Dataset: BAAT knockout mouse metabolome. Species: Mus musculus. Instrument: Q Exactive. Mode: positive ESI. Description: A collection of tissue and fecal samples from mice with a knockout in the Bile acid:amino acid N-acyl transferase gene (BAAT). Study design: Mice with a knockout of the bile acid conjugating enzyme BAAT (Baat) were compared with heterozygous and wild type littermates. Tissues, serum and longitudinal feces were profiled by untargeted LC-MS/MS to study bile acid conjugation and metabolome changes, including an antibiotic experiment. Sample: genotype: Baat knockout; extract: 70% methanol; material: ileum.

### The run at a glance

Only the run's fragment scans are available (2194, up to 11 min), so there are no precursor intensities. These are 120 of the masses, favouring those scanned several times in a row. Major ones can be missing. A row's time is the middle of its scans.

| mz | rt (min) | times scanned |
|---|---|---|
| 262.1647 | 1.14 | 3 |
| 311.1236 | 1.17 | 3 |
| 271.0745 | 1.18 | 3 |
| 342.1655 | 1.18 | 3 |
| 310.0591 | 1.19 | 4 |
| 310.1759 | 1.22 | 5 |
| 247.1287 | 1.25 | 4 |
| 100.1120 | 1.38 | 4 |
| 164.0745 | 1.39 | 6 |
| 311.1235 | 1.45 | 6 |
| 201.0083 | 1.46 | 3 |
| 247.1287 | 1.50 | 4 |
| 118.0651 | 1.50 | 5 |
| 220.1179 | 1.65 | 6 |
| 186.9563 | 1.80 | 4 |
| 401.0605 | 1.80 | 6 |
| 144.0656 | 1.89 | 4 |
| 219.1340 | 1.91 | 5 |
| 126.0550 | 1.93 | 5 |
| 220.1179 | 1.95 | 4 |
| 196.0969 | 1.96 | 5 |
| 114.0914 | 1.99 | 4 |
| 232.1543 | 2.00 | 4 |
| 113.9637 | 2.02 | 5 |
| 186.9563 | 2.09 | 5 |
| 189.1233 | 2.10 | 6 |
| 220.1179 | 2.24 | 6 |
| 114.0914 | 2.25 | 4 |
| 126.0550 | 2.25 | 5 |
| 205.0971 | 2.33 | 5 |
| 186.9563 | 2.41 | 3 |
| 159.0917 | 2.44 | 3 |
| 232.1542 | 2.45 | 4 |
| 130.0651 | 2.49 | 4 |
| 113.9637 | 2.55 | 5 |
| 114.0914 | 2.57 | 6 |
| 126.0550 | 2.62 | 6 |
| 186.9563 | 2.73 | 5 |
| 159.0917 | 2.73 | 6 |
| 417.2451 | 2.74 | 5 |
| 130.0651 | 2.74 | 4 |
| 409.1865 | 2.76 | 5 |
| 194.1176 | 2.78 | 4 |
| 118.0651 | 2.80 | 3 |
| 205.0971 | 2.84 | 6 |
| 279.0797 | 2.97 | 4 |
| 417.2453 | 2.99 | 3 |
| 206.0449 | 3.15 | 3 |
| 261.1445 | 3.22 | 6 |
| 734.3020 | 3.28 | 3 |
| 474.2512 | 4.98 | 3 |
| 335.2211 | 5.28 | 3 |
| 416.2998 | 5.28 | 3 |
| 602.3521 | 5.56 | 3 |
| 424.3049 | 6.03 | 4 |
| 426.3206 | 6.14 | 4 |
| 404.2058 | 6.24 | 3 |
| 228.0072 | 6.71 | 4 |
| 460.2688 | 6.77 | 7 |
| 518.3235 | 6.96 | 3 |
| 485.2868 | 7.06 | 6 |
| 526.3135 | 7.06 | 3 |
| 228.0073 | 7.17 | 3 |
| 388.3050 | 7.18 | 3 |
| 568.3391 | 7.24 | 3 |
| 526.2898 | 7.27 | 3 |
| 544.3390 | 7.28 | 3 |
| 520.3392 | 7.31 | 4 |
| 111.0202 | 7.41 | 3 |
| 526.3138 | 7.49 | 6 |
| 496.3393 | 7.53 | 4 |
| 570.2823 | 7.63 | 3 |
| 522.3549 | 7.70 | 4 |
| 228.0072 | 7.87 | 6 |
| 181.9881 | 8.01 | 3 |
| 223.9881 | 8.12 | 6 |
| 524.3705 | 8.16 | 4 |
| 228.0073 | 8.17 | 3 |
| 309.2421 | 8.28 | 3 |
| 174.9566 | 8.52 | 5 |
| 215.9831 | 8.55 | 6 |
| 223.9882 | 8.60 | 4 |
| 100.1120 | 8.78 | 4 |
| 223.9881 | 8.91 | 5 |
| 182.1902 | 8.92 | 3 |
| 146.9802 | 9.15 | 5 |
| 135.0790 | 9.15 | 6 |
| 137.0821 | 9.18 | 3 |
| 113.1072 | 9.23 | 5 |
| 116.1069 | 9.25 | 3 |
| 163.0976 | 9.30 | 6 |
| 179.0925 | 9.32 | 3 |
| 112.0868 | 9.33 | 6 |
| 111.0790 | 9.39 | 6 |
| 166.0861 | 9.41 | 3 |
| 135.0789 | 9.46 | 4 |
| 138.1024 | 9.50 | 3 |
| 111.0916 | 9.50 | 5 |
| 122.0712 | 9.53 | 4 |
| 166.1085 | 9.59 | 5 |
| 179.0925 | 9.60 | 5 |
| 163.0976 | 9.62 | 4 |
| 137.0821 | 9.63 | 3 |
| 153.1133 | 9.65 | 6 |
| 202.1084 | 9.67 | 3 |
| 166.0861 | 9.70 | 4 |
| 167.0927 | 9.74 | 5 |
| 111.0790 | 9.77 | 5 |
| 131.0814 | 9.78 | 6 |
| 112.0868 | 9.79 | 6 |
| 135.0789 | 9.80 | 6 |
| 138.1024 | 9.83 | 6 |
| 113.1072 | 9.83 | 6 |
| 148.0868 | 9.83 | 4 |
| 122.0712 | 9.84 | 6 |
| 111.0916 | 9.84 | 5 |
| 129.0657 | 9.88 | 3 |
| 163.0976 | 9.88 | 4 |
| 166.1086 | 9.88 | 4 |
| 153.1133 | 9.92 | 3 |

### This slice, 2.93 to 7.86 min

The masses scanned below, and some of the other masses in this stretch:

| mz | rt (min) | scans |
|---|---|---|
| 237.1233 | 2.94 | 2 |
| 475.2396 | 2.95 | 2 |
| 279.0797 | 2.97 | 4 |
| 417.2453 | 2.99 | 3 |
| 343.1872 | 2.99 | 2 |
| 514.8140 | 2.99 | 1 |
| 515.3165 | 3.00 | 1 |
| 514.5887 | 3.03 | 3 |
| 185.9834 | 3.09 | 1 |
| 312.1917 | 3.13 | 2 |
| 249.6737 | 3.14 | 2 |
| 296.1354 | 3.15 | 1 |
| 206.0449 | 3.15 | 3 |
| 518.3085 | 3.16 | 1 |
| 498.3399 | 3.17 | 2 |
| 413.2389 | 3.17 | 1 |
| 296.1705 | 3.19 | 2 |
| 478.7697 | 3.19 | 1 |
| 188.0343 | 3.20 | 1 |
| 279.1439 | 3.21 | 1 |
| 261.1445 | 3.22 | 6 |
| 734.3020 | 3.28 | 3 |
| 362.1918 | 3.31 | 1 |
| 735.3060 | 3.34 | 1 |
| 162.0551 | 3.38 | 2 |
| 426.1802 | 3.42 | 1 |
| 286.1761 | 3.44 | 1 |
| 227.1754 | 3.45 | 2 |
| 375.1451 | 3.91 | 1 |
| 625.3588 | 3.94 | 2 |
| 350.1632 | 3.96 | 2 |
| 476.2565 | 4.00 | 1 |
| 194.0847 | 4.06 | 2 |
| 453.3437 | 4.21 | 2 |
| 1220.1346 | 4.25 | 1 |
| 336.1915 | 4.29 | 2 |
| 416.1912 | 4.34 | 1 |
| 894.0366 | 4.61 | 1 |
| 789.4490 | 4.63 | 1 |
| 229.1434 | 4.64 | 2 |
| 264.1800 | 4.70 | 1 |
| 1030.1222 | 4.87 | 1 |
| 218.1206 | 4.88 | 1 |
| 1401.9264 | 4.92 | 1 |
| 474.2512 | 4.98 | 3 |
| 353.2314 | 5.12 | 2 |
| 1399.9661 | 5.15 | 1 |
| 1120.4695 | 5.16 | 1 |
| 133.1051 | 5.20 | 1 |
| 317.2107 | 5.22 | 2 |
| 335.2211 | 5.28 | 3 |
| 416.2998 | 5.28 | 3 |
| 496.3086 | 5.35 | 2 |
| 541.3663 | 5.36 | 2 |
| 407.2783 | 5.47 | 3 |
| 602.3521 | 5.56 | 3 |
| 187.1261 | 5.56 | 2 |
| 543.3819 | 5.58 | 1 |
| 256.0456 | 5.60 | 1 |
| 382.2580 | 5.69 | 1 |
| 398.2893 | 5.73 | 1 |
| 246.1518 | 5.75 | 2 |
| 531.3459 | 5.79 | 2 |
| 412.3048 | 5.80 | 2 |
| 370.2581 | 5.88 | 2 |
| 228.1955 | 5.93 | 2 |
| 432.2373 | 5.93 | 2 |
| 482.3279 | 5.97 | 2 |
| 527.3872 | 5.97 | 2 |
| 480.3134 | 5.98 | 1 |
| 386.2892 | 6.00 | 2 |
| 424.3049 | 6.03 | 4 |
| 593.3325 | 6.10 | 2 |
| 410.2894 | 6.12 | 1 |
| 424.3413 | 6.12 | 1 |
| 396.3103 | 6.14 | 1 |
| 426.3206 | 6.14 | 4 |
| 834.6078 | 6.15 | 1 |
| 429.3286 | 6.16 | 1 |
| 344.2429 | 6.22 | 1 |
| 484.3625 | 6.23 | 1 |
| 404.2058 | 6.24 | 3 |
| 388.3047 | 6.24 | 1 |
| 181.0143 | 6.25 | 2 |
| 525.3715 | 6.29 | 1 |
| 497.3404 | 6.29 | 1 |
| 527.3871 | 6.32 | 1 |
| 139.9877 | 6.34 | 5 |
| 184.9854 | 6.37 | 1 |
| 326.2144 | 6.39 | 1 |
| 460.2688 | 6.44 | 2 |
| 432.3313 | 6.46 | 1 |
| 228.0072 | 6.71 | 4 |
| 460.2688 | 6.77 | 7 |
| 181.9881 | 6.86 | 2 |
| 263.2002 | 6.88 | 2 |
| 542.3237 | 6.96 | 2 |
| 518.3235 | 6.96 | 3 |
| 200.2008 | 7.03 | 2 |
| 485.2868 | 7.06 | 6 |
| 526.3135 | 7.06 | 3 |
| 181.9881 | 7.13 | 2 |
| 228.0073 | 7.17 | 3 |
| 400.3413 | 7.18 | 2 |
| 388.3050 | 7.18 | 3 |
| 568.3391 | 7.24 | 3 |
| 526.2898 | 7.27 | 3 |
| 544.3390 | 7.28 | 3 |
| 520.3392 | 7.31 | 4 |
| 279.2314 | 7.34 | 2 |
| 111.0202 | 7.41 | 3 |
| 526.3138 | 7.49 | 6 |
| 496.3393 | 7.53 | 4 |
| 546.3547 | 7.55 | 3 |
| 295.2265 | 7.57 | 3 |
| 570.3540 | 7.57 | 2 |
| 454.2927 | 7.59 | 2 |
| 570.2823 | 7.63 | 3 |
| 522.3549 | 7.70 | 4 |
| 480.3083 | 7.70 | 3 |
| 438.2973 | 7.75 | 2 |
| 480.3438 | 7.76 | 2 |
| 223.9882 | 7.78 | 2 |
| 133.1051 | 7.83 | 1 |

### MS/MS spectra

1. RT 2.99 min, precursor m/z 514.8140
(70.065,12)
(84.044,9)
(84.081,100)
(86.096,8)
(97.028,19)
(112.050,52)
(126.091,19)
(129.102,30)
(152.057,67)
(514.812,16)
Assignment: Low-mass fragments fit 129.102 C6H13N2O+, 112.050 C4H6N3O+, 97.028 C5H5O2+, 86.096 C5H12N+, 84.081 C5H10N+, 84.044 C4H6NO+, 70.065 C4H8N+. No formula scored well. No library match.

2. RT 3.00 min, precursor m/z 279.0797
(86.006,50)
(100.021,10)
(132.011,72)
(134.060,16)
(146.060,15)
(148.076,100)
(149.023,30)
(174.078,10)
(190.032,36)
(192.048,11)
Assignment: Likely O=C(O)C1CSC(Cc2c[nH]c3ccc(O)cc23)N1 (C13H14N2O3S, [M+H]+). Likely class: Carboxylic acids and derivatives.
Peak formulas, by exact mass: 192.048 C10H10NOS+ loss of C3H5NO2; 190.032 C10H8NOS+ loss of C3H7NO2; 174.078 C10H10N2O+•; 149.023 C8H5O3+; 148.076 C9H10NO+ from *Cc1c[nH]c2ccc(O)cc12; 146.060 C9H8NO+ from *Cc1c[nH]c2ccc(O)cc12; 134.060 C8H8NO+ from *c1c[nH]c2ccc(O)cc12; 132.011 C4H6NO2S+ from *C1NC(C(=O)O)CS1; 100.021 C4H6NS+; 86.006 C3H4NS+
Chance of each structure for C13H14N2O3S [M+H]+: O=C(O)C1CSC(Cc2c[nH]c3ccc(O)cc23)N1, p=0.71; other, p=0.29

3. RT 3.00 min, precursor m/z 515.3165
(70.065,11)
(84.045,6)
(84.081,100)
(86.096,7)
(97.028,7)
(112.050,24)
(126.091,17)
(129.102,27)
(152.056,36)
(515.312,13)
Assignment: Low-mass fragments fit 129.102 C6H13N2O+, 126.091 C7H12NO+, 112.050 C4H6N3O+, 97.028 C5H5O2+, 86.096 C5H12N+, 84.081 C5H10N+, 84.045 C4H6NO+, 70.065 C4H8N+. No formula scored well. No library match.

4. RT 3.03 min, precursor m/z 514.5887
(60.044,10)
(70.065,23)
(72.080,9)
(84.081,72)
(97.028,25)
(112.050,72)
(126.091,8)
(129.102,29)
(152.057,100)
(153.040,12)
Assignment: Low-mass fragments fit 129.102 C6H13N2O+, 112.050 C4H6N3O+, 97.028 C5H5O2+, 84.081 C5H10N+, 72.080 C4H10N+, 70.065 C4H8N+, 60.044 C2H6NO+. No formula scored well. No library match.

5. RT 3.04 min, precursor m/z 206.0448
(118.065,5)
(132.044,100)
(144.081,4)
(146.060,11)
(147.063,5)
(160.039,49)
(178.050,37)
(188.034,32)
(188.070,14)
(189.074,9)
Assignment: Tentatively xanthurenic acid, O=C(O)c1cc(O)c2cccc(O)c2n1 (C10H7NO4, [M+H]+).
Peak formulas, by exact mass: 188.034 C10H6NO3+ loss of H2O; 178.050 C9H8NO3+ loss of CO; 160.039 C9H6NO2+ loss of CH2O2; 132.044 C8H6NO+ loss of C2H2O3; 118.065 C8H8N+ loss of C2O4
Chance of each structure for C10H7NO4 [M+H]+: xanthurenic acid, O=C(O)c1cc(O)c2cccc(O)c2n1, p=0.63; other, p=0.37

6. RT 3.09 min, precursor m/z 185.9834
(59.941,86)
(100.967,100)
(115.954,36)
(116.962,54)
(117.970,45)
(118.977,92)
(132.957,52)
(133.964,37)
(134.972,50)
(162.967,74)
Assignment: Reads as inorganic or metal-containing ion.

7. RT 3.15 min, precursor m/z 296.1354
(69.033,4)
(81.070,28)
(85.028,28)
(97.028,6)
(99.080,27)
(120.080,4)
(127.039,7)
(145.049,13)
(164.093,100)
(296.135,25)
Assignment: Likely formula C12H17N5O4 ([M+H]+, ion C12H18N5O4+).
Peak formulas, by exact mass: 296.135 C12H18N5O4+ precursor; 164.093 C7H10N5+; 145.049 C6H9O4+; 127.039 C6H7O3+; 99.080 C6H11O+; 97.028 C5H5O2+; 85.028 C4H5O2+; 81.070 C6H9+; 69.033 C4H5O+
Chance of each structure for C12H17N5O4 [M+H]+: N6,N6-Dimethyladenosine, CN(C)c1ncnc2c1ncn2C1OC(CO)C(O)C1O, p=0.33; other, p=0.67

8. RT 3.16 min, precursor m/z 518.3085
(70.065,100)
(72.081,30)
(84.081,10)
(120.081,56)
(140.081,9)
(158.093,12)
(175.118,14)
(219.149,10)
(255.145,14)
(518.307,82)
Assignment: Likely formula C25H39N7O5 ([M+H]+, ion C25H40N7O5+). Likely class: Polypeptides.
Peak formulas, by exact mass: 518.307 C25H40N7O5+ precursor; 255.145 C11H19N4O3+; 219.149 C13H19N2O+; 175.118 C6H15N4O2+; 158.093 C6H12N3O2+; 140.081 C6H10N3O+; 120.081 C8H10N+; 84.081 C5H10N+; 72.081 C4H10N+; 70.065 C4H8N+
Chance of each structure for C25H39N7O5 [M+H]+: CC(C)C(NC(=O)C(N)Cc1ccccc1)C(=O)N1CCCC1C(=O)NC(CCCNC(=N)N)C(=O)O (in silico), p=0.07; CC(C)C(NC(=O)C(N)Cc1ccccc1)C(=O)NC(CCCNC(=N)N)C(=O)N1CCCC1C(=O)O (in silico), p=0.04; other, p=0.89

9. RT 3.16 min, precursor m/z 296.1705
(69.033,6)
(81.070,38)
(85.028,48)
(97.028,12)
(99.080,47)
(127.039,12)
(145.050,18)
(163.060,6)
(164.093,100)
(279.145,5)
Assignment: Likely formula C12H22O7 ([M+NH4]+, ion C12H26NO7+). Likely class: Organooxygen compounds.
Peak formulas, by exact mass: 163.060 C6H11O5+; 145.050 C6H9O4+; 127.039 C6H7O3+; 99.080 C6H11O+; 97.028 C5H5O2+; 85.028 C4H5O2+; 81.070 C6H9+; 69.033 C4H5O+
Chance of each structure for C12H22O7 [M+NH4]+: OCC1OC(OC2CCCCC2O)C(O)C(O)C1O (in silico), p=0.14; OCC1OC(OC2CCC(O)CC2)C(O)C(O)C1O, p=0.10; other, p=0.76

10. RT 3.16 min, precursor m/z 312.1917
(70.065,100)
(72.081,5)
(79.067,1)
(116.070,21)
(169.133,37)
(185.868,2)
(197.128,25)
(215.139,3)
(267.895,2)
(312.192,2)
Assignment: Tentatively Pro-Val-Pro, CC(C)C(NC(=O)C1CCCN1)C(=O)N1CCCC1C(=O)O or a related isomer (C15H25N3O4, [M+H]+). Likely class: Carboxylic acids and derivatives.
Peak formulas, by exact mass: 312.192 C15H26N3O4+ precursor; 197.128 C10H17N2O2+; 169.133 C9H17N2O+; 116.070 C5H10NO2+; 72.081 C4H10N+; 70.065 C4H8N+

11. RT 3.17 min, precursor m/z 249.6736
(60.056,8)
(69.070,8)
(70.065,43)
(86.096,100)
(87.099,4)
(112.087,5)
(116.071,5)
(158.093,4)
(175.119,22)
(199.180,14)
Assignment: No formula scored well. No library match.

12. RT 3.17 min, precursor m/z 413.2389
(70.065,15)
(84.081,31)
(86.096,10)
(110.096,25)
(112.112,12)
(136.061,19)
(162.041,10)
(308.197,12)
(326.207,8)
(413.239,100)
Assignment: Ion formula probably C19H33N4O6+.
Peak formulas, by exact mass: 413.239 C19H33N4O6+ precursor; 326.207 C16H28N3O4+ loss of C3H5NO2; 308.197 C16H26N3O3+; 112.112 C7H14N+; 110.096 C7H12N+; 86.096 C5H12N+; 84.081 C5H10N+; 70.065 C4H8N+

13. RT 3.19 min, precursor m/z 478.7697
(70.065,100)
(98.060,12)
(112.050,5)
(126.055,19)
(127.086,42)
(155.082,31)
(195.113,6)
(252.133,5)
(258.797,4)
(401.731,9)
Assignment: Low-mass fragments fit 155.082 C7H11N2O2+, 127.086 C6H11N2O+, 126.055 C6H8NO2+, 98.060 C5H8NO+, 70.065 C4H8N+. No formula scored well. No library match.

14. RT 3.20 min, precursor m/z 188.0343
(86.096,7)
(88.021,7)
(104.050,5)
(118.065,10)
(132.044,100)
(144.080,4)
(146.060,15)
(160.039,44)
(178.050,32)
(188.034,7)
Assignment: Appears at about the same time as scan 5, and the two masses fit one molecule, C10H7NO4, as [M+H]+ there and [M+H-H2O]+ here. Going by this scan only: Probably not a sample metabolite as such: calcium adduct ion, CaC4H10N3O3+.

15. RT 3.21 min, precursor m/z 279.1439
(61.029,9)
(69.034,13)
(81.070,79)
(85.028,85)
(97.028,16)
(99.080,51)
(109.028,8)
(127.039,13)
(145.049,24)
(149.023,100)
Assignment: Comes out with scan 9, and together they fit one molecule, C12H22O7, as [M+NH4]+ there and [M+H]+ here. That would make the ion C12H23O7+.
Peak formulas, by exact mass: 149.023 C8H5O3+; 145.049 C6H9O4+; 127.039 C6H7O3+; 109.028 C6H5O2+; 99.080 C6H11O+; 97.028 C5H5O2+; 85.028 C4H5O2+; 81.070 C6H9+; 69.034 C4H5O+; 61.029 C2H5O2+
Chance of each structure for C12H22O7 [M+H]+: OCC1OC(OC2CCC(O)CC2)C(O)C(O)C1O, p=0.14; OCC1OC(OC2CCCCC2O)C(O)C(O)C1O (in silico), p=0.09; other, p=0.77

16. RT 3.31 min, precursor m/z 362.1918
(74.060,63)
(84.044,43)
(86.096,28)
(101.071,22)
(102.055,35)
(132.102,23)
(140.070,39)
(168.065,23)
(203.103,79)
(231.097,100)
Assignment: Likely formula C15H27N3O7 ([M+H]+, ion C15H28N3O7+). Likely class: Polypeptides.
Peak formulas, by exact mass: 231.097 C9H15N2O5+; 203.103 C8H15N2O4+; 168.065 C8H10NO3+; 140.070 C7H10NO2+; 132.102 C6H14NO2+; 102.055 C4H8NO2+; 101.071 C4H9N2O+; 86.096 C5H12N+; 84.044 C4H6NO+; 74.060 C3H8NO+
Chance of each structure for C15H27N3O7 [M+H]+: Thr-Glu-Leu, CC(C)CC(NC(=O)C(CCC(=O)O)NC(=O)C(N)C(C)O)C(=O)O, p=0.25; Thr-Glu-Ile, CCC(C)C(NC(=O)C(CCC(=O)O)NC(=O)C(N)C(C)O)C(=O)O, p=0.09; other, p=0.66

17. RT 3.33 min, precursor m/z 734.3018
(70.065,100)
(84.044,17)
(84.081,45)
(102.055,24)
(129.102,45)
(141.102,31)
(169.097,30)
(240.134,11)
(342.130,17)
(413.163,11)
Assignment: Likely formula C29H47N7O13S ([M+H]+, ion C29H48N7O13S+). This scan alone may not settle the call.
Peak formulas, by exact mass: 240.134 C11H18N3O3+; 169.097 C8H13N2O2+; 141.102 C7H13N2O+; 129.102 C6H13N2O+; 102.055 C4H8NO2+; 84.081 C5H10N+; 84.044 C4H6NO+; 70.065 C4H8N+
Chance of each structure for C29H47N7O13S [M+H]+: CSCCC(NC(=O)C(CC(=O)O)NC(=O)C1CCCN1C(=O)C(CCC(=O)O)NC(=O)C(CCCCN)NC(=O)C(N)CC(=O)O)C(=O)O (in silico), p=0.08; CSCCC(NC(=O)C(CC(=O)O)NC(=O)C1CCCN1C(=O)C(CCC(=O)O)NC(=O)C(CC(=O)O)NC(=O)C(N)CCCCN)C(=O)O (in silico), p=0.03; other, p=0.89

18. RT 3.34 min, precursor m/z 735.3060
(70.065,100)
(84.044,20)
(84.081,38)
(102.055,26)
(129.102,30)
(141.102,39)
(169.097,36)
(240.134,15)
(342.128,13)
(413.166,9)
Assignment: Low-mass fragments fit 169.097 C8H13N2O2+, 141.102 C7H13N2O+, 129.102 C6H13N2O+, 102.055 C4H8NO2+, 84.081 C5H10N+, 84.044 C4H6NO+, 70.065 C4H8N+. No formula scored well. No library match.

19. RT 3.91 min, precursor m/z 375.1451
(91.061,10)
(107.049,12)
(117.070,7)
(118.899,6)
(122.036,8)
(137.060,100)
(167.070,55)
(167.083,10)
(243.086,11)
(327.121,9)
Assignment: Low-mass fragments fit 137.060 C8H9O2+, 117.070 C9H9+, 107.049 C7H7O+. No formula scored well. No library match.

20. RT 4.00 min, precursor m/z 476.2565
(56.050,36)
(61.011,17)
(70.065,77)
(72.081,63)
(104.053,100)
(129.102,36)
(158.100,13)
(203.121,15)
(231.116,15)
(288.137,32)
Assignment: Low-mass fragments fit 129.102 C6H13N2O+, 72.081 C4H10N+, 70.065 C4H8N+, 56.050 C3H6N+. Formula candidates: C25H38N3O4S+ 0.26. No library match.

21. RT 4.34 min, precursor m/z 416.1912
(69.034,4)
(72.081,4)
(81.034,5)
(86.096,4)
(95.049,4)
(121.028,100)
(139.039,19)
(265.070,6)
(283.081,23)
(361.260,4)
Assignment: Likely O=C(OCC1OC(OC2CCCCC2O)C(O)C(O)C1O)c1ccc(O)cc1 or a close isomer (C19H26O9, [M+NH4]+). Likely class: Benzene and substituted derivatives.
Peak formulas, by exact mass: 283.081 C13H15O7+; 139.039 C7H7O3+; 121.028 C7H5O2+; 95.049 C6H7O+; 81.034 C5H5O+

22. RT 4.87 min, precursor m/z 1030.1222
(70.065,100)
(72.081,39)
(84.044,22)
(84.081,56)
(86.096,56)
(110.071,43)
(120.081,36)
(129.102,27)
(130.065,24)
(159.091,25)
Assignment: Low-mass fragments fit 159.091 C10H11N2+, 130.065 C9H8N+, 129.102 C6H13N2O+, 120.081 C8H10N+, 110.071 C5H8N3+, 86.096 C5H12N+, 84.081 C5H10N+, 84.044 C4H6NO+, 72.081 C4H10N+, 70.065 C4H8N+. No formula scored well. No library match.

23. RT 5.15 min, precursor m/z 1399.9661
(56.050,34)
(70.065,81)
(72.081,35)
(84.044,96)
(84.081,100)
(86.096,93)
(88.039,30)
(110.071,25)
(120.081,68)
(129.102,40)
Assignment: Low-mass fragments fit 129.102 C6H13N2O+, 120.081 C8H10N+, 110.071 C5H8N3+, 88.039 C3H6NO2+, 86.096 C5H12N+, 84.081 C5H10N+, 84.044 C4H6NO+, 72.081 C4H10N+, 70.065 C4H8N+, 56.050 C3H6N+. No formula scored well. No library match.

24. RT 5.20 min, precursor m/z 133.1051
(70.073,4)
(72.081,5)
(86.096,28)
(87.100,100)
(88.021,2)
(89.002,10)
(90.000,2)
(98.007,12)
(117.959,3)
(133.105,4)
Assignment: Composition C6H14NO2+; not identified further. The selected precursor is its M+1 isotope peak.

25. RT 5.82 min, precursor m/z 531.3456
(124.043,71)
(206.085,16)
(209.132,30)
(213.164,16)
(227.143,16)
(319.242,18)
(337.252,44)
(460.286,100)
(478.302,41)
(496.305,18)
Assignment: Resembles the [M+NH4]+ spectrum of Cys-CA (CC(CCC(=O)NC(CS)C(=O)O)C1CCC2C3C(O)CC4CC(O)CCC4(C)C3CC(O)C12C, m/z 529.3306); the precursor differs by +H2. Ion C27H51N2O6S+, neutral C27H47NO6S. Reads as two more hydrogens (a reduced form). The scaffold is a hypothesis.
Peak formulas, by exact mass: 460.286 C27H42NO3S+; 227.143 C16H19O+; 213.164 C16H21+; 206.085 C8H16NO3S+; 124.043 C3H10NO2S+

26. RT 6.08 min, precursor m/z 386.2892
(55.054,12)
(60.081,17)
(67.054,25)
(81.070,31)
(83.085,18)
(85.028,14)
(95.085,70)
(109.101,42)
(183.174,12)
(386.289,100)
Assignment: Composition C21H40NO5+; not identified further. Likely class: Fatty Acyls.
Peak formulas, by exact mass: 386.289 C21H40NO5+ precursor; 183.174 C12H23O+; 109.101 C8H13+; 95.085 C7H11+; 85.028 C4H5O2+; 83.085 C6H11+; 81.070 C6H9+; 67.054 C5H7+; 60.081 C3H10N+; 55.054 C4H7+

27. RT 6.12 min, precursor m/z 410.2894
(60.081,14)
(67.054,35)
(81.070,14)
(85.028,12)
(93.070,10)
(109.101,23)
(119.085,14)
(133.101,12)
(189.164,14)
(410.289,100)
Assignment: Likely formula C23H39NO5 ([M+H]+, ion C23H40NO5+).
Peak formulas, by exact mass: 410.289 C23H40NO5+ precursor; 189.164 C14H21+; 133.101 C10H13+; 119.085 C9H11+; 109.101 C8H13+; 93.070 C7H9+; 85.028 C4H5O2+; 81.070 C6H9+; 67.054 C5H7+; 60.081 C3H10N+

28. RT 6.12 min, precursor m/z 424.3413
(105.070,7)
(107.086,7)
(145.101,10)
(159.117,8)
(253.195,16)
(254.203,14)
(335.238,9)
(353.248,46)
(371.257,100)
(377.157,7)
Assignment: Ion formula probably C25H46NO4+. This ion alone may not settle the call. Some main peaks are unassigned, so the spectrum may be mixed.

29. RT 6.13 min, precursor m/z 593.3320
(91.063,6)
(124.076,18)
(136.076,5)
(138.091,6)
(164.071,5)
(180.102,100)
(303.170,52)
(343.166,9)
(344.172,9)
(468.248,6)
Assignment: Likely Urobilinogen, CCC1=C(C)C(Cc2[nH]c(Cc3[nH]c(CC4NC(=O)C(C)=C4CC)c(C)c3CCC(=O)O)c(CCC(=O)O)c2C)NC1=O (C33H44N4O6, [M+H]+). Likely class: Tetrapyrroles and derivatives.
Peak formulas, by exact mass: 468.248 C26H34N3O5+; 343.166 C19H23N2O4+; 303.170 C17H23N2O3+; 180.102 C10H14NO2+; 164.071 C9H10NO2+; 138.091 C8H12NO+; 136.076 C8H10NO+; 124.076 C7H10NO+
Chance of each structure for C33H44N4O6 [M+H]+: Urobilinogen, CCC1=C(C)C(Cc2[nH]c(Cc3[nH]c(CC4NC(=O)C(C)=C4CC)c(C)c3CCC(=O)O)c(CCC(=O)O)c2C)NC1=O, p=0.70; CCC1=C(C)C(Cc2[nH]c(Cc3[nH]c(CC4NC(=O)C(CC)=C4C)c(C)c3CCC(=O)O)c(CCC(=O)O)c2C)NC1=O, p=0.06; other, p=0.24

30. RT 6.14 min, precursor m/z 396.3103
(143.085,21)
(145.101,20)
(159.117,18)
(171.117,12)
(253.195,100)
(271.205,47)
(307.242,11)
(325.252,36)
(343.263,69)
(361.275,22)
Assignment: Likely formula C23H38O4 ([M+NH4]+, ion C23H42NO4+). Likely class: Steroids and steroid derivatives.
Peak formulas, by exact mass: 361.275 C23H37O3+ loss of H2O + NH3; 343.263 C23H35O2+ loss of 2 H2O + NH3; 325.252 C23H33O+; 307.242 C23H31+; 171.117 C13H15+; 159.117 C12H15+; 145.101 C11H13+; 143.085 C11H11+

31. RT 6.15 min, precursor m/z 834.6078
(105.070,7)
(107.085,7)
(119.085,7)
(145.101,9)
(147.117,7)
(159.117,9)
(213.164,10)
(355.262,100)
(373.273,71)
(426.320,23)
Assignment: Tentatively cholic acid, CC(CCC(=O)O)C1CCC2C3C(O)CC4CC(O)CCC4(C)C3CC(O)C12C (C24H40O5, [2M+NH4]+). Likely class: Steroids and steroid derivatives. This ion alone may not settle the call.
Peak formulas, by exact mass: 426.320 C24H44NO5+; 373.273 C24H37O3+; 355.262 C24H35O2+; 213.164 C16H21+; 159.117 C12H15+; 147.117 C11H15+; 145.101 C11H13+; 119.085 C9H11+; 107.085 C8H11+; 105.070 C8H9+

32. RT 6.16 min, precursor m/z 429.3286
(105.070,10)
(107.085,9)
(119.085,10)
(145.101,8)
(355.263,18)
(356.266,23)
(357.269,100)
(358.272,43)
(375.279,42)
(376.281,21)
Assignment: Low-mass fragments fit 145.101 C11H13+, 119.085 C9H11+, 107.085 C8H11+, 105.070 C8H9+. No formula scored well. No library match.

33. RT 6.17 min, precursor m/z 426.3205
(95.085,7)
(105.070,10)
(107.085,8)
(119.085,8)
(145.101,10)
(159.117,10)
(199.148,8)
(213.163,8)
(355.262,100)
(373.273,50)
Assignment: Elutes with scan 31, and together they fit one molecule, C24H40O5, as [2M+NH4]+ there and [M+NH4]+ here. Putatively cholic acid (C24H40O5, [M+NH4]+): O=C(O)CCC(C)C1CCC2C3C(O)CC4CC(O)CCC4(C)C3CC(O)C12C. Belongs to Lipids and lipid-like molecules / Steroids and steroid derivatives.
Peak formulas, by exact mass: 373.273 C24H37O3+ loss of 2 H2O + NH3; 355.262 C24H35O2+; 213.163 C16H21+; 199.148 C15H19+; 159.117 C12H15+; 145.101 C11H13+; 119.085 C9H11+; 107.085 C8H11+; 105.070 C8H9+; 95.085 C7H11+

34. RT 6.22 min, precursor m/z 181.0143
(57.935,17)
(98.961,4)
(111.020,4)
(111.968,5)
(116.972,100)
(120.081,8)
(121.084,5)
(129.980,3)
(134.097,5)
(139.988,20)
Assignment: Reads as inorganic or metal-containing ion.

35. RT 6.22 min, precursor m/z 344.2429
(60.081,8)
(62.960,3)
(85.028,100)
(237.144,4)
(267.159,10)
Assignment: CAR 11:1;O, C18H33NO5, [M+H]+; acylcarnitine by its class-specific fragments.
Peak formulas, by exact mass: 267.159 C15H23O4+; 85.028 C4H5O2+; 60.081 C3H10N+

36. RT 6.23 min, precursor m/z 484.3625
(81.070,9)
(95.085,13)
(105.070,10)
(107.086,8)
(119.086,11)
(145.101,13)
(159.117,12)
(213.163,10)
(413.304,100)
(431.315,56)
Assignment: Likely formula C27H46O6 ([M+NH4]+, ion C27H50NO6+). Likely class: Steroids and steroid derivatives.
Peak formulas, by exact mass: 431.315 C27H43O4+ loss of 2 H2O + NH3; 413.304 C27H41O3+; 213.163 C16H21+; 159.117 C12H15+; 145.101 C11H13+; 119.086 C9H11+; 107.086 C8H11+; 105.070 C8H9+; 95.085 C7H11+; 81.070 C6H9+
Chance of each structure for C27H46O6 [M+NH4]+: CC(CCC(O)C(C)C(=O)O)C1CCC2C3C(O)CC4CC(O)CCC4(C)C3CC(O)C12C, p=0.16; CC(CCCC(CO)C(=O)O)C1CCC2C3C(O)CC4CC(O)CCC4(C)C3CC(O)C12C, p=0.15; CC(CC(O)CC(C)C1CCC2C3C(O)CC4CC(O)CCC4(C)C3CC(O)C12C)C(=O)O, p=0.09; CC(CCCC(C)C1CCC2C3C(O)C(O)C4CC(O)CCC4(C)C3CC(O)C12C)C(=O)O, p=0.04; CC(CCC(O)C(C)C1CCC2C3C(O)CC4CC(O)CCC4(C)C3CC(O)C12C)C(=O)O, p=0.03; other, p=0.53

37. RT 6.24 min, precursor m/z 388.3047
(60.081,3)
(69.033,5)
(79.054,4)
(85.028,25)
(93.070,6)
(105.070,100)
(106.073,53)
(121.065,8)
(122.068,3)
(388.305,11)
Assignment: Ion formula probably C21H42NO5+. This scan alone may not settle the call.
Peak formulas, by exact mass: 388.305 C21H42NO5+ precursor; 121.065 C8H9O+; 105.070 C8H9+; 93.070 C7H9+; 85.028 C4H5O2+; 79.054 C6H7+; 69.033 C4H5O+

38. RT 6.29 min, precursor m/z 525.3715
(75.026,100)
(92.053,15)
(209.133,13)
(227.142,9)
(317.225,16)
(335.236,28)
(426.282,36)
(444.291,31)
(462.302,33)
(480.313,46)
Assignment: Precursor loses C2H7N to 480.313. Formula candidates: C29H53N2O4S+ 0.67. Under C29H53N2O4S+: peaks explained: 480.313 C27H46NO4S+, 462.302 C27H44NO3S+, 444.291 C27H42NO2S+, 426.282 C27H40NOS+, 335.236 C16H35N2O3S+, 317.225 C16H33N2O2S+, 227.142 C16H19O+, 92.053 C3H10NS+, 75.026 C3H7S+. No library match.

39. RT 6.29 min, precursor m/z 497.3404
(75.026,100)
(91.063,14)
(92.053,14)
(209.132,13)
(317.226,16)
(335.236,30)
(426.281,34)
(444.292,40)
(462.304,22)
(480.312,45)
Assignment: Likely CSCCNC(=O)CCC(C)C1CCC2C3C(=O)CC4CC(O)CCC4(C)C3CC(O)C12C (C27H45NO4S, [M+NH4]+). Likely class: Steroids and steroid derivatives.
Peak formulas, by exact mass: 480.312 C27H46NO4S+ loss of NH3; 462.304 C27H44NO3S+ loss of H2O + NH3; 444.292 C27H42NO2S+ loss of 2 H2O + NH3; 426.281 C27H40NOS+; 92.053 C3H10NS+; 75.026 C3H7S+
Chance of each structure for C27H45NO4S [M+NH4]+: CSCCNC(=O)CCC(C)C1CCC2C3C(=O)CC4CC(O)CCC4(C)C3CC(O)C12C, p=0.73; other, p=0.27

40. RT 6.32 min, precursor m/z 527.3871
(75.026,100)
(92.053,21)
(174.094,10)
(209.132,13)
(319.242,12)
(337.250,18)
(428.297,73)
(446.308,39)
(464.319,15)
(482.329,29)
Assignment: Likely formula C29H51NO4S ([M+NH4]+, ion C29H55N2O4S+). Likely class: Steroids and steroid derivatives.
Peak formulas, by exact mass: 482.329 C27H48NO4S+ loss of C2H7N; 464.319 C27H46NO3S+; 446.308 C27H44NO2S+; 428.297 C27H42NOS+; 319.242 C16H35N2O2S+; 174.094 C8H16NOS+; 92.053 C3H10NS+; 75.026 C3H7S+

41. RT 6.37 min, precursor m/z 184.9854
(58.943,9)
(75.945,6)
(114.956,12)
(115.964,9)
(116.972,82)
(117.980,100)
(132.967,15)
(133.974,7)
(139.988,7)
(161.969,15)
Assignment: Reads as inorganic or metal-containing ion.

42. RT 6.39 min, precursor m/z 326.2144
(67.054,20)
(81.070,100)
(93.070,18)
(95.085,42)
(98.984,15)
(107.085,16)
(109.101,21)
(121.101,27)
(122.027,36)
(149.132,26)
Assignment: Tentatively S-farnesylcysteine, CC(C)=CCCC(C)=CCCC(C)=CCSCC(N)C(=O)O (C18H31NO2S, [M+H]+). Likely class: Prenol lipids.
Peak formulas, by exact mass: 149.132 C11H17+; 122.027 C3H8NO2S+; 121.101 C9H13+; 109.101 C8H13+; 107.085 C8H11+; 95.085 C7H11+; 93.070 C7H9+; 81.070 C6H9+; 67.054 C5H7+
Chance of each structure for C18H31NO2S [M+H]+: S-farnesylcysteine, CC(C)=CCCC(C)=CCCC(C)=CCSCC(N)C(=O)O, p=0.70; CC(C)=CCCC(C)=CCCC(C)=CCNC(CS)C(=O)O, p=0.08; other, p=0.22

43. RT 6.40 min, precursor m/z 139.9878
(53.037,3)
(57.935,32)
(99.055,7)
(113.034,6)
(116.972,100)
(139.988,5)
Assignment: Reads as inorganic or metal-containing ion.

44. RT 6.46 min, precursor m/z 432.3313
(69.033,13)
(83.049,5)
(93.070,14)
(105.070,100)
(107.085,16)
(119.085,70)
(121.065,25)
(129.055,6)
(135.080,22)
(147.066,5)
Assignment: Composition C23H46NO6+; not identified further. This ion alone may not settle the call.
Peak formulas, by exact mass: 147.066 C6H11O4+; 135.080 C9H11O+; 129.055 C6H9O3+; 121.065 C8H9O+; 119.085 C9H11+; 107.085 C8H11+; 105.070 C8H9+; 93.070 C7H9+; 83.049 C5H7O+; 69.033 C4H5O+

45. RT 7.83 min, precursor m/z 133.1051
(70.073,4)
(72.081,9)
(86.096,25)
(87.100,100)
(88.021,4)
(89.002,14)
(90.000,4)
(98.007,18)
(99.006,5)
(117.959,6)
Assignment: Composition C6H14NO2+; not identified further. The selected precursor is its M+1 isotope peak.

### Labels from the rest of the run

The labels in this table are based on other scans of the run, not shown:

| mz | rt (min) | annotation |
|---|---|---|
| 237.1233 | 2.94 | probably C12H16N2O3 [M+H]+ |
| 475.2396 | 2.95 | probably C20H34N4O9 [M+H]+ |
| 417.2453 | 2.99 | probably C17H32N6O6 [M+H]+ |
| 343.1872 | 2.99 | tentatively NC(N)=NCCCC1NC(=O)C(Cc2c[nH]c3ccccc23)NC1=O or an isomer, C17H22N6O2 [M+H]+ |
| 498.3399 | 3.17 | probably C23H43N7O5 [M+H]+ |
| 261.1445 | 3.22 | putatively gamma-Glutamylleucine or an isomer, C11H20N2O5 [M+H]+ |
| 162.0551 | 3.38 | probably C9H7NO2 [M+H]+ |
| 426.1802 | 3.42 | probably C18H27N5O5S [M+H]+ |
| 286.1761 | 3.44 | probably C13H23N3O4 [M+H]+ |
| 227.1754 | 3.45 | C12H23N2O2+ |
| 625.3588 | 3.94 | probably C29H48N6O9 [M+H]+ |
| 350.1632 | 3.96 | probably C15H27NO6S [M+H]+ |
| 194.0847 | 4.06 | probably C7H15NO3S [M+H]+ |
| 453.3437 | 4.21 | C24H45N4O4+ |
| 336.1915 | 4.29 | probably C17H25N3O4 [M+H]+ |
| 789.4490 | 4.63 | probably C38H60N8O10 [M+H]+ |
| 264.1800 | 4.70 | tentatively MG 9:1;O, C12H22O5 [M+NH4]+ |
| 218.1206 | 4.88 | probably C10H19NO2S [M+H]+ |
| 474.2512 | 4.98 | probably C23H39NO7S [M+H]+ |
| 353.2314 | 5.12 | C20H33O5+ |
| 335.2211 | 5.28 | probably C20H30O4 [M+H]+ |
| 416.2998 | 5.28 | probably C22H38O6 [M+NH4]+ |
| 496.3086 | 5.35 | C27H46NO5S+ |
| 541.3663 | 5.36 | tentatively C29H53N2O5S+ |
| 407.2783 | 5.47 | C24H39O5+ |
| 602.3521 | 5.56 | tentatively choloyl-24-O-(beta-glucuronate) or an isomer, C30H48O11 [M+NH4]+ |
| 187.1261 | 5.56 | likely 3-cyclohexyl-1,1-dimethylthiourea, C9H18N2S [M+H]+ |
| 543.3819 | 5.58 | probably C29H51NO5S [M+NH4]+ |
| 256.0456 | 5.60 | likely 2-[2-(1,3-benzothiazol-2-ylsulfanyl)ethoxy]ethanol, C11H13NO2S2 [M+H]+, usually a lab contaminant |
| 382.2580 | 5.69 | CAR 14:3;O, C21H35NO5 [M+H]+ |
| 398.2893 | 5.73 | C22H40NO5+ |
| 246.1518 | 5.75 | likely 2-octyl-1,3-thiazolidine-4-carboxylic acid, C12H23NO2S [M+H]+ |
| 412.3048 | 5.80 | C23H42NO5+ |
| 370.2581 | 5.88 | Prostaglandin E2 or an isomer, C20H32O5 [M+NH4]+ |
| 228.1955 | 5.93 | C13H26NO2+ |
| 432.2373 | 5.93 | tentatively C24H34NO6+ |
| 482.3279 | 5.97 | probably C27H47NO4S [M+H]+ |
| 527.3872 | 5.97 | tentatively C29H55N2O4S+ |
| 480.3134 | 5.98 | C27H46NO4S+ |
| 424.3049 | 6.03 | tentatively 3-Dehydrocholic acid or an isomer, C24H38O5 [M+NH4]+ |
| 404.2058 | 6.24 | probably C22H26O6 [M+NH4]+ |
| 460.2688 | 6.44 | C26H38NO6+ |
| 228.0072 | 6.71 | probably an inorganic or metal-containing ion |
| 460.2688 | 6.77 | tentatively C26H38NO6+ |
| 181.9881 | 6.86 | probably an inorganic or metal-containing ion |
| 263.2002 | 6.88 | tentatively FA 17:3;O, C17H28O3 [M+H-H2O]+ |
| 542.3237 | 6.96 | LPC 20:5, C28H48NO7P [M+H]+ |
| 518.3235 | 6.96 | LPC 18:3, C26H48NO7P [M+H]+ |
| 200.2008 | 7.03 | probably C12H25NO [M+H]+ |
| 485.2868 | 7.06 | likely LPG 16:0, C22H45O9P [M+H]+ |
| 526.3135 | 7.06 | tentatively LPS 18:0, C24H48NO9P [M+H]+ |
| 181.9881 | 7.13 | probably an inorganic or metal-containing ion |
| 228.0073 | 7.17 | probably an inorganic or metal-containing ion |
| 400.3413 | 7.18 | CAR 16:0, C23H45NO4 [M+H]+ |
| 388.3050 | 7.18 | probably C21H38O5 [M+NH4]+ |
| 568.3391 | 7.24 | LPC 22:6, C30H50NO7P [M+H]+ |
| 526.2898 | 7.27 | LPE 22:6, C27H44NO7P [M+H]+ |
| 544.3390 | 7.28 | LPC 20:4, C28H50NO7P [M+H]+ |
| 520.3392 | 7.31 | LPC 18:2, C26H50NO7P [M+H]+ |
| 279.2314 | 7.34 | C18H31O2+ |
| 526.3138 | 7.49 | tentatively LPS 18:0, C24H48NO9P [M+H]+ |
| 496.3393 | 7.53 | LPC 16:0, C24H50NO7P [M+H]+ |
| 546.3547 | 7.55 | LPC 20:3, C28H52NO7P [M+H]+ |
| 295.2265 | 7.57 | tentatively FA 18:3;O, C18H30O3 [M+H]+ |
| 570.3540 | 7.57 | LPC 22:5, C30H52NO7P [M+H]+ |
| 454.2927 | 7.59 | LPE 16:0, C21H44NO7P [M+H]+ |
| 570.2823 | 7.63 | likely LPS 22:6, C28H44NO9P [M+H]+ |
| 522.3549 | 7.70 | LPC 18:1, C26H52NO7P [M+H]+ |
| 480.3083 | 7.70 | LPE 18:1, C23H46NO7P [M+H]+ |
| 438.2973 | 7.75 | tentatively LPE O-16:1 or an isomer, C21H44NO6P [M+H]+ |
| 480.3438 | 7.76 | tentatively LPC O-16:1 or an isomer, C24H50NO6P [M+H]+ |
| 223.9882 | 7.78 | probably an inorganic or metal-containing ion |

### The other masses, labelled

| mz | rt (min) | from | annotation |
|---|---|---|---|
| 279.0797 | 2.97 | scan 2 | likely O=C(O)C1CSC(Cc2c[nH]c3ccc(O)cc23)N1, C13H14N2O3S [M+H]+ |
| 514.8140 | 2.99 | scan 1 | unknown |
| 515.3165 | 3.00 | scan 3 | unknown |
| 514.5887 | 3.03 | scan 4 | unknown |
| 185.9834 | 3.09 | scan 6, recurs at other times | probably an inorganic or metal-containing ion (perhaps background, or a peak's tail) |
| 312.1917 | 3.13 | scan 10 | tentatively Pro-Val-Pro or an isomer, C15H25N3O4 [M+H]+ |
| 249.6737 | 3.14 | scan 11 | unknown |
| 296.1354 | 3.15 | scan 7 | probably C12H17N5O4 [M+H]+ |
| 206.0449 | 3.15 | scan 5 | tentatively xanthurenic acid, C10H7NO4 [M+H]+ |
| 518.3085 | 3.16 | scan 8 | probably C25H39N7O5 [M+H]+ |
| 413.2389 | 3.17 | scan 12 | tentatively C19H33N4O6+ |
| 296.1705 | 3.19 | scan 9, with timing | probably [M+NH4]+ of the molecule that gives 279.1439 (C12H22O7) |
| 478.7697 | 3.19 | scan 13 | unknown |
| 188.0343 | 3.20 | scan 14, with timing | probably [M+H-H2O]+ of the molecule that gives 206.0449 (tentatively xanthurenic acid) |
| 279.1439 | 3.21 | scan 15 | probably C12H22O7 [M+H]+ |
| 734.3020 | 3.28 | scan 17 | probably C29H47N7O13S [M+H]+ |
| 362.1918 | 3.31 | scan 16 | probably C15H27N3O7 [M+H]+ |
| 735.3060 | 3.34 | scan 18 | unknown |
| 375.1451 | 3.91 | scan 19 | unknown |
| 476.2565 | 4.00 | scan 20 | unknown |
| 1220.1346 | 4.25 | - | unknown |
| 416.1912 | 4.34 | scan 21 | likely O=C(OCC1OC(OC2CCCCC2O)C(O)C(O)C1O)c1ccc(O)cc1 or an isomer, C19H26O9 [M+NH4]+ |
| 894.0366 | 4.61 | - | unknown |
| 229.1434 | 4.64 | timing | probably [M+H-H2O]+ of the molecule that gives 264.1800 (tentatively MG 9:1;O) |
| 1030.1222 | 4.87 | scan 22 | unknown |
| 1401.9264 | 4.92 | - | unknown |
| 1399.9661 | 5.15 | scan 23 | unknown |
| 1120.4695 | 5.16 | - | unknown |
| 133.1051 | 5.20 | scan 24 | perhaps an isotope peak of C6H14NO2+ |
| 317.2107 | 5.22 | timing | probably [M+H-H2O]+ of the molecule that gives 335.2211 (C20H30O4) |
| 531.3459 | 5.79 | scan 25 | probably C27H47NO6S [M+NH4]+ |
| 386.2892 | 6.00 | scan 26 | C21H40NO5+ |
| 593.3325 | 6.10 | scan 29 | likely Urobilinogen, C33H44N4O6 [M+H]+ |
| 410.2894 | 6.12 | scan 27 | probably C23H39NO5 [M+H]+ |
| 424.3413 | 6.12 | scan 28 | tentatively C25H46NO4+ (the spectrum may be mixed) |
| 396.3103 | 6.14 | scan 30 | probably C23H38O4 [M+NH4]+ |
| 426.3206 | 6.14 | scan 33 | putatively cholic acid, C24H40O5 [M+NH4]+ |
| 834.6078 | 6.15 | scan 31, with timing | probably [2M+NH4]+ of the molecule that gives 426.3206 (putatively cholic acid) |
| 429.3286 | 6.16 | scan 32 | unknown |
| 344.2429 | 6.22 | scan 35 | CAR 11:1;O, C18H33NO5 [M+H]+ |
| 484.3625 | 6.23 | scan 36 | probably C27H46O6 [M+NH4]+ |
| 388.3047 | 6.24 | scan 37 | tentatively C21H42NO5+ |
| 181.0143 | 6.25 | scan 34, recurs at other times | probably an inorganic or metal-containing ion (perhaps background, or a peak's tail) |
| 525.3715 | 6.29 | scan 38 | unknown |
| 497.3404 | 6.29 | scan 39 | likely CSCCNC(=O)CCC(C)C1CCC2C3C(=O)CC4CC(O)CCC4(C)C3CC(O)C12C, C27H45NO4S [M+NH4]+ |
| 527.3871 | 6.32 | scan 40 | probably C29H51NO4S [M+NH4]+ |
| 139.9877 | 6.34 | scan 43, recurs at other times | probably an inorganic or metal-containing ion (perhaps background, or a peak's tail) |
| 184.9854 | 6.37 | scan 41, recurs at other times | probably an inorganic or metal-containing ion (perhaps background, or a peak's tail) |
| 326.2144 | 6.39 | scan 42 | tentatively S-farnesylcysteine, C18H31NO2S [M+H]+ |
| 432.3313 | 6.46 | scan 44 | probably C23H46NO6+ |
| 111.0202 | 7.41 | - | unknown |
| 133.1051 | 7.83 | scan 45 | perhaps an isotope peak of C6H14NO2+ |

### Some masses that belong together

- At 3.15 min, 2 masses probably come from one molecule, tentatively xanthurenic acid (C10H7NO4): 206.0449 [M+H]+ and 188.0343 [M+H-H2O]+.
- At 3.21 min, 2 masses probably come from one molecule, C12H22O7: 279.1439 [M+H]+ and 296.1705 [M+NH4]+.
- At 4.70 min, 2 masses probably come from one molecule, tentatively MG 9:1;O (C12H22O5): 264.1800 [M+NH4]+ and 229.1434 [M+H-H2O]+.
- At 5.28 min, 2 masses probably come from one molecule, C20H30O4: 335.2211 [M+H]+ and 317.2107 [M+H-H2O]+.
- At 6.14 min, 2 masses probably come from one molecule, putatively cholic acid (C24H40O5): 426.3206 [M+NH4]+ and 834.6078 [2M+NH4]+.